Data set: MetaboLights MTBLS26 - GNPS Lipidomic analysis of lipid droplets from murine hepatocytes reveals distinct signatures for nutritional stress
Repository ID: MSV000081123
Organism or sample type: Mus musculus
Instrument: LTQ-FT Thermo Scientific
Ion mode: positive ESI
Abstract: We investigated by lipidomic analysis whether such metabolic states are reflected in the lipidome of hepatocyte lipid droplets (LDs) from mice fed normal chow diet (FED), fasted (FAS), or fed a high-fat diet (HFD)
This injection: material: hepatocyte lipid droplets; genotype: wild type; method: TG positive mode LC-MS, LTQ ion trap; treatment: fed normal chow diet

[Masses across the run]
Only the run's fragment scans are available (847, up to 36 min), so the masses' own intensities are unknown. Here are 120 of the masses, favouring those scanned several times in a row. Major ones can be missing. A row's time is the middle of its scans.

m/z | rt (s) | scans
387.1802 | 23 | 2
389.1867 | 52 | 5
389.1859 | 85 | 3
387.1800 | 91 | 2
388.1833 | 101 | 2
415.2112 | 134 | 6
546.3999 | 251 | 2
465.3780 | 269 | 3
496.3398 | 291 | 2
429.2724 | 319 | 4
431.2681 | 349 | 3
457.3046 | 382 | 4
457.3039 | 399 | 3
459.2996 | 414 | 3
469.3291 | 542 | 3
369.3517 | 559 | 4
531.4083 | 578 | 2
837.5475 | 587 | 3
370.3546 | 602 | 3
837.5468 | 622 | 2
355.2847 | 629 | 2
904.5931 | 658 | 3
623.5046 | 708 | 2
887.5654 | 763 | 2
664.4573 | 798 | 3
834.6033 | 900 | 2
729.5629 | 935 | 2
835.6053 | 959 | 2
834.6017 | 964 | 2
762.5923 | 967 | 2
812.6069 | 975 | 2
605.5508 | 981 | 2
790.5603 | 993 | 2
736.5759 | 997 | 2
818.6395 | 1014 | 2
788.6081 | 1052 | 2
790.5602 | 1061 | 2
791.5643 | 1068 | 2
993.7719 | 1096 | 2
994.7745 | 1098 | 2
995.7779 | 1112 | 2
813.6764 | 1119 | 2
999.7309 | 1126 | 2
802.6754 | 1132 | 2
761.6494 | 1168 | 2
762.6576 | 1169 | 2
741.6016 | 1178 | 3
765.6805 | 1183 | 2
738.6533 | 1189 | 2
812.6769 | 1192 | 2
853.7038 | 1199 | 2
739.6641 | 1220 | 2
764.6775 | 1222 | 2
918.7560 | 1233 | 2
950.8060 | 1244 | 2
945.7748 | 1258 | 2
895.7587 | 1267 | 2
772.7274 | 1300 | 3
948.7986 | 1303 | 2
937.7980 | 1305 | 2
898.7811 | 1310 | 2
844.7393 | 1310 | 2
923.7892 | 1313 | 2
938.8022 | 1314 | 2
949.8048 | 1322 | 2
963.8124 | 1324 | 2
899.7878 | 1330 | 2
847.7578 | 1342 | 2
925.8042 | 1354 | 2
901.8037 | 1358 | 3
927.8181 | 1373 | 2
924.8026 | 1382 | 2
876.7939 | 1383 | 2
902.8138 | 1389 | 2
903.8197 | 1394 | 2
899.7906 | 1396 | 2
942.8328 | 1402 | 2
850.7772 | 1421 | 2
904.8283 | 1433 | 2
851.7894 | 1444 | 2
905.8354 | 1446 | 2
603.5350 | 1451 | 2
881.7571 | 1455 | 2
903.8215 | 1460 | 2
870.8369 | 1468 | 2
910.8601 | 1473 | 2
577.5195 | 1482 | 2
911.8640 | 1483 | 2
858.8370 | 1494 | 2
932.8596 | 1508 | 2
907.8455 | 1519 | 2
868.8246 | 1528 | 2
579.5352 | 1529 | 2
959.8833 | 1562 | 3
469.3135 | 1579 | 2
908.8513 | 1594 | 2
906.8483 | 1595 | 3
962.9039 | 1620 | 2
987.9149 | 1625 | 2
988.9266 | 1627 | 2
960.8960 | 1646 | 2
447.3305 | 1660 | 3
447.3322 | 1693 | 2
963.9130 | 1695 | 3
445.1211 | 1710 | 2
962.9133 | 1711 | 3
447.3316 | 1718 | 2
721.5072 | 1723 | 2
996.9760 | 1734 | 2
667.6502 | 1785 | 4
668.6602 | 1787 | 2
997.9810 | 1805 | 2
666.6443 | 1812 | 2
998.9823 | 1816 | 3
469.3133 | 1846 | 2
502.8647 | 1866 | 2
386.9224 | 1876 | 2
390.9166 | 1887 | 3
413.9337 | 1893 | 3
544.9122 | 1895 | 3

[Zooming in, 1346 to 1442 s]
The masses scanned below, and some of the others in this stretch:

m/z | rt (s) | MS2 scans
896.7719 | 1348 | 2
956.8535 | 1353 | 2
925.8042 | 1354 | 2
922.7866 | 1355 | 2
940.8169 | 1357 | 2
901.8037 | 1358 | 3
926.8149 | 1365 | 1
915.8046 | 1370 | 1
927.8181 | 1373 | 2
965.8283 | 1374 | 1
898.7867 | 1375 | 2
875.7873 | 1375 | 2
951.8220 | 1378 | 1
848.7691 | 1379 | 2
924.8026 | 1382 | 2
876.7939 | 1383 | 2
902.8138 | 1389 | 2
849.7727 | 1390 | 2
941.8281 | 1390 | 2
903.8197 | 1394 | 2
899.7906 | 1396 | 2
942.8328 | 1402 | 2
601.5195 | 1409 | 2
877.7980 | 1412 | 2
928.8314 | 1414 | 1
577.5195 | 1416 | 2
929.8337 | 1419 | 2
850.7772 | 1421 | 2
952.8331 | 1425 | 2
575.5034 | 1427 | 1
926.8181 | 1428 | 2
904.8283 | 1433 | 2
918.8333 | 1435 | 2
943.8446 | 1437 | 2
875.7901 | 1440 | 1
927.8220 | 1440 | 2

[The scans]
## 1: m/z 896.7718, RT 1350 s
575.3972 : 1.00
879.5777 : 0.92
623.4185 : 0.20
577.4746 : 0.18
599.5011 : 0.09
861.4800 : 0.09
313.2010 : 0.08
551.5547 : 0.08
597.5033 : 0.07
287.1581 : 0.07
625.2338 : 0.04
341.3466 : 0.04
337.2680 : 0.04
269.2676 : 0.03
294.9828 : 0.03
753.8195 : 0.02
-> Ion formula probably C57H102NO6+. Much of the strong signal is not assigned to this ion.

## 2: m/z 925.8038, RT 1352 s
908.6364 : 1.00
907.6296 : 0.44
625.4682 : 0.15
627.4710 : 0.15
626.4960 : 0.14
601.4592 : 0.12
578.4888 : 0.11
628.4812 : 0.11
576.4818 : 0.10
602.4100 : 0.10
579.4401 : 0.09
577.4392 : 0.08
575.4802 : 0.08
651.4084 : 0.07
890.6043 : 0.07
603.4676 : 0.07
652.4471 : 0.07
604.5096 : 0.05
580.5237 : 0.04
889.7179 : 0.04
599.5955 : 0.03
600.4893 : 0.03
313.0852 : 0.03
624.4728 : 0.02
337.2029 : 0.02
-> Ion formula probably C63H105O4+. Much of the strong signal is not assigned to this ion.

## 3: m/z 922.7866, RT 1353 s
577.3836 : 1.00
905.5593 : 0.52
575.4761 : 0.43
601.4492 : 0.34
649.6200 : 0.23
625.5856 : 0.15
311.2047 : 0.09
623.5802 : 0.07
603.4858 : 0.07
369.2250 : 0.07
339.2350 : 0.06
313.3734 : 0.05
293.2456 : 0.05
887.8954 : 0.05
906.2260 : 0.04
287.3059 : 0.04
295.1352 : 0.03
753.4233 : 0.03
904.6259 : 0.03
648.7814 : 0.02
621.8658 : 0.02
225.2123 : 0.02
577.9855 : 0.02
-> Ion formula probably C59H104NO6+. Much of the strong signal is not assigned to this ion.

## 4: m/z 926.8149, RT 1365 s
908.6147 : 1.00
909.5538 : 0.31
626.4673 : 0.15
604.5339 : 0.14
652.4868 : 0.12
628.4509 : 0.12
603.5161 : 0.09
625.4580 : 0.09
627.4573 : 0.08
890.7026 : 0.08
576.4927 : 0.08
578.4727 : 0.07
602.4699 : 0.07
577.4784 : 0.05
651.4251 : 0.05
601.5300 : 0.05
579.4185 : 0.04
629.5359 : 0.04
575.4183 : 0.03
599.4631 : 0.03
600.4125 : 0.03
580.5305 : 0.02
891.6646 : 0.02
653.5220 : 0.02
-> Ion formula probably C59H106NO6+. The selected precursor is its M+2 isotope peak.

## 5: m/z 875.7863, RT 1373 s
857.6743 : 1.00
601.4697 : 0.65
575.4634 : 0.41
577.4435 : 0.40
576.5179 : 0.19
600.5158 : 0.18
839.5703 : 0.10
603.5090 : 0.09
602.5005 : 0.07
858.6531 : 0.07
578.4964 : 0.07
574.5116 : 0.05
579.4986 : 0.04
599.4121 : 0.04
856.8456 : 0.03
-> Ion formula probably C55H104NO6+. The selected precursor is its M+1 isotope peak.

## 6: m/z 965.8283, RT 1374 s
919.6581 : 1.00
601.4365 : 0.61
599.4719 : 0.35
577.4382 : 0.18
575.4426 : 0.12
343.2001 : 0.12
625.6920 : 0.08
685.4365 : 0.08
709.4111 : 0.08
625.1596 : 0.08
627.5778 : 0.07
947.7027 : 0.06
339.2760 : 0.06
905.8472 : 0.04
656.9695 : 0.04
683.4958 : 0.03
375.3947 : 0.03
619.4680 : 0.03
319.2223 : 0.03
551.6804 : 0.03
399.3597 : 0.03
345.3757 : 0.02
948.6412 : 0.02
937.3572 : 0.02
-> Ion formula probably C61H109N2O6+. Another ion of the same compound would help confirm this.
Peak assignments: 343.2001 C20H27N2O3+ | 575.4426 C34H59N2O5+ | 599.4719 C38H63O5+ | 627.5778 C41H75N2O2+

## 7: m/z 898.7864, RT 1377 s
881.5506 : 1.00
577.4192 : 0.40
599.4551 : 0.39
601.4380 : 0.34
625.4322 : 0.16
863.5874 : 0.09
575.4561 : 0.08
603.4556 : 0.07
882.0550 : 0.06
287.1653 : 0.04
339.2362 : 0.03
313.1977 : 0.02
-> Ion formula probably C57H104NO6+. This scan alone may not settle the call. Much of the strong signal is not assigned to this ion.

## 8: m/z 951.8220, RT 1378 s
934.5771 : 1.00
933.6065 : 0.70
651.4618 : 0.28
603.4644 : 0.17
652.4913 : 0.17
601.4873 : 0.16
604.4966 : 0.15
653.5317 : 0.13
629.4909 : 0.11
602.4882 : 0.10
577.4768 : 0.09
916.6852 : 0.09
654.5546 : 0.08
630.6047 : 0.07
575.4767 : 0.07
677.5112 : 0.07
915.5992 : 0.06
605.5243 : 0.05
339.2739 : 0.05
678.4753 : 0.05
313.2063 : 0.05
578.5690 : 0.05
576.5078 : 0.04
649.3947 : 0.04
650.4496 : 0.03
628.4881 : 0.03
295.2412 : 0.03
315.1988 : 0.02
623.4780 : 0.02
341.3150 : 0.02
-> Ion formula probably C61H108NO6+. The selected precursor is its M+1 isotope peak.

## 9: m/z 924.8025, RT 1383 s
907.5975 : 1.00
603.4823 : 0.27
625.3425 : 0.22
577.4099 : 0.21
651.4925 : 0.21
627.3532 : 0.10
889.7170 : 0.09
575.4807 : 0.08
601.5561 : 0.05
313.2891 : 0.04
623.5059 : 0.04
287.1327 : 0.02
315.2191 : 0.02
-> Ion formula probably C59H106NO6+. Much of the strong signal is not assigned to this ion.

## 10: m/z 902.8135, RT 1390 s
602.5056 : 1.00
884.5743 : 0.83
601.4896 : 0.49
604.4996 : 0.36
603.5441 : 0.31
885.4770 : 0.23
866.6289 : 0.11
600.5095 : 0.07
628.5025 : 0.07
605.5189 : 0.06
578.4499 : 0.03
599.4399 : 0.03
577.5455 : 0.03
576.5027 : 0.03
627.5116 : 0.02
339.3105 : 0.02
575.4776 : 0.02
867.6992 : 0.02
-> Ion formula probably C57H108NO6+. Much of the strong signal is not assigned to this ion.

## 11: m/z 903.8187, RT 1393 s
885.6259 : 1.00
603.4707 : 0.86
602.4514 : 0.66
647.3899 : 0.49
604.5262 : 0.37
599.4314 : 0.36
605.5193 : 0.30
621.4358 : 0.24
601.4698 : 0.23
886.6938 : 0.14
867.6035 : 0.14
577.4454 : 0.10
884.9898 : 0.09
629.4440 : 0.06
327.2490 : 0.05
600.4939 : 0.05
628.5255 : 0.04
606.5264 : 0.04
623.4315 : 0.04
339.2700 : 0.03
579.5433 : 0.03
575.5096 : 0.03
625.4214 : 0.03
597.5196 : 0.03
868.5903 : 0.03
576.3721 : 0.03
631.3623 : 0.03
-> Ion formula probably C57H108NO6+. The selected precursor is its M+1 isotope peak.

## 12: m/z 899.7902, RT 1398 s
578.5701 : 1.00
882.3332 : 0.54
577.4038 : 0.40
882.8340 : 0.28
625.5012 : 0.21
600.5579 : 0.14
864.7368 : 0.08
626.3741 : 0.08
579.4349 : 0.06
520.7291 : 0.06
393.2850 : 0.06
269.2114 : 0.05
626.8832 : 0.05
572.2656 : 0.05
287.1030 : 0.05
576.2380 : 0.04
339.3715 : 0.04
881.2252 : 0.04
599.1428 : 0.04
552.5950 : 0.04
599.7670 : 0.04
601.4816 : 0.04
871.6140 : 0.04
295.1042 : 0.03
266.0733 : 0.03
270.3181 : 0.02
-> Ion formula probably C57H104NO6+. The selected precursor is its M+1 isotope peak.

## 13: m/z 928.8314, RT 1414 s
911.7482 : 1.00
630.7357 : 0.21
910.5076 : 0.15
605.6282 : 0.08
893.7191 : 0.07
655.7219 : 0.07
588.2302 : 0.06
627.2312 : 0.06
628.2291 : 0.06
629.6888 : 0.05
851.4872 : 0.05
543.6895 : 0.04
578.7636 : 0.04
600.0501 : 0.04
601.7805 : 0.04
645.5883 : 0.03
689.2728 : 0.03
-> Ion formula probably C59H110NO6+. Much of the strong signal is not assigned to this ion.

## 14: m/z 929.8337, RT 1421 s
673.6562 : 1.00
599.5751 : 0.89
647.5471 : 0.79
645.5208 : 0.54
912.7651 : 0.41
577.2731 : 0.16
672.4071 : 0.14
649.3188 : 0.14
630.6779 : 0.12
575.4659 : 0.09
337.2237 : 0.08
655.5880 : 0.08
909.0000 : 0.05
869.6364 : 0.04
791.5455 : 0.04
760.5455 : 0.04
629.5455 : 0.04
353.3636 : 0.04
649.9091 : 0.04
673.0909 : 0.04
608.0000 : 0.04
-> Ion formula probably C59H110NO6+. The selected precursor is its M+1 isotope peak.

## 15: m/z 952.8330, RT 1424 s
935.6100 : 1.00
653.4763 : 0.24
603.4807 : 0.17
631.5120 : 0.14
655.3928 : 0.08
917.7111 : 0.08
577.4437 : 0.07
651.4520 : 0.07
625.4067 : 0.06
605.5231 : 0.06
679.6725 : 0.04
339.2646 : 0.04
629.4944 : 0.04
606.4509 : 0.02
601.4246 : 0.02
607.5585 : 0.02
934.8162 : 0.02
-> Ion formula probably C61H110NO6+. Much of the strong signal is not assigned to this ion.

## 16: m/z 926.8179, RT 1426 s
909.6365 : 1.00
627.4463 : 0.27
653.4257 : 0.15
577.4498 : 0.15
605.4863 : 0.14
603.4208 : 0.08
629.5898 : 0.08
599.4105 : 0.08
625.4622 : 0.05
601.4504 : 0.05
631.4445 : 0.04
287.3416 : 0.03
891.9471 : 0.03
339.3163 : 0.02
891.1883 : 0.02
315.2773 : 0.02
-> Ion formula probably C59H108NO6+. Much of the strong signal is not assigned to this ion.

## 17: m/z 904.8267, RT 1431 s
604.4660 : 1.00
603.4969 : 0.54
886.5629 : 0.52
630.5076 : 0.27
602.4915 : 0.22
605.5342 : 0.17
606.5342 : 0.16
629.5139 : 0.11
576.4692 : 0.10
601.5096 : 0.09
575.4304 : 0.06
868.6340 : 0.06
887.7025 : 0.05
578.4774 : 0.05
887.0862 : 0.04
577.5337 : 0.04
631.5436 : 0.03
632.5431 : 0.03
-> Ion formula probably C57H110NO6+. This scan alone may not settle the call. Much of the strong signal is not assigned to this ion.

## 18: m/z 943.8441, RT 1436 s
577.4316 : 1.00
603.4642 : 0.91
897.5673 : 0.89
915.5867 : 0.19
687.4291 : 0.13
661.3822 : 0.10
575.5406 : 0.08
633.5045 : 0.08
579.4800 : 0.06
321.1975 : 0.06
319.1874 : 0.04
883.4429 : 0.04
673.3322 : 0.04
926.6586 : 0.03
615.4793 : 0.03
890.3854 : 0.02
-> Ion formula probably C59H111N2O6+. Another ion of the same compound would help confirm this.
Peak assignments: 321.1975 C21H25N2O+ | 603.4642 C37H63O6+ | 633.5045 C39H69O6+

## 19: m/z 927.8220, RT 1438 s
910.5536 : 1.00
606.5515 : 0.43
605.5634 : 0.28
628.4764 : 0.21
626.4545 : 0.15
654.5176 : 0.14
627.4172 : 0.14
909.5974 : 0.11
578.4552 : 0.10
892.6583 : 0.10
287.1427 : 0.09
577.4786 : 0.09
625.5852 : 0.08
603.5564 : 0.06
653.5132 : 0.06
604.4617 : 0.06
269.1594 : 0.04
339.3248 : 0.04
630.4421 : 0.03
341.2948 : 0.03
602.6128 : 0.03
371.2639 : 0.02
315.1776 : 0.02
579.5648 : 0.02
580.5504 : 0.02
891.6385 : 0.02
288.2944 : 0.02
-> Ion formula probably C59H108NO6+. The selected precursor is its M+1 isotope peak.

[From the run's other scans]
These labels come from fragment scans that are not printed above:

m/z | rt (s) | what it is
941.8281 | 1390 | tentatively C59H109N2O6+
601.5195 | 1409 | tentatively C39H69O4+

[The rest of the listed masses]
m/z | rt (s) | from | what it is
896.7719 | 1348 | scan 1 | tentatively C57H102NO6+ (the spectrum may be mixed)
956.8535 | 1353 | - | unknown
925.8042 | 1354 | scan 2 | tentatively C63H105O4+ (the spectrum may be mixed)
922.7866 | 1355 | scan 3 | tentatively C59H104NO6+ (the spectrum may be mixed)
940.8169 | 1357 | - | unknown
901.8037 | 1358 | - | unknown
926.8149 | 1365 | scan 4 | perhaps an isotope peak of C59H106NO6+
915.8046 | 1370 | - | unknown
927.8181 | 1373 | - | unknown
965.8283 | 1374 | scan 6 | tentatively C61H109N2O6+
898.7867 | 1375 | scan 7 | tentatively C57H104NO6+ (the spectrum may be mixed)
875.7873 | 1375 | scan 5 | perhaps an isotope peak of C55H104NO6+
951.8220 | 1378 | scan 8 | perhaps an isotope peak of C61H108NO6+
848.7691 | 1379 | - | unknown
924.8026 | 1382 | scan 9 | tentatively C59H106NO6+ (the spectrum may be mixed)
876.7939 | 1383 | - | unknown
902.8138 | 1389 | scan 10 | tentatively C57H108NO6+ (the spectrum may be mixed)
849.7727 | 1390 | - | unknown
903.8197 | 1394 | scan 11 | perhaps an isotope peak of C57H108NO6+
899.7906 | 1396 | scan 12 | perhaps an isotope peak of C57H104NO6+
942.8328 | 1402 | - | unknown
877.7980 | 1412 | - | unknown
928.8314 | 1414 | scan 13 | tentatively C59H110NO6+ (the spectrum may be mixed)
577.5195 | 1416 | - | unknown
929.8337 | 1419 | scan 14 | perhaps an isotope peak of C59H110NO6+
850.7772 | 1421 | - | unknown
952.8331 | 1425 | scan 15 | tentatively C61H110NO6+ (the spectrum may be mixed)
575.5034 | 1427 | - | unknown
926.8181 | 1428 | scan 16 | tentatively C59H108NO6+ (the spectrum may be mixed)
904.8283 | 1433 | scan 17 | tentatively C57H110NO6+ (the spectrum may be mixed)
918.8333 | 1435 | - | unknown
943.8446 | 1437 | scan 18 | tentatively C59H111N2O6+
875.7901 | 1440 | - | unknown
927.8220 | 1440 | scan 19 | perhaps an isotope peak of C59H108NO6+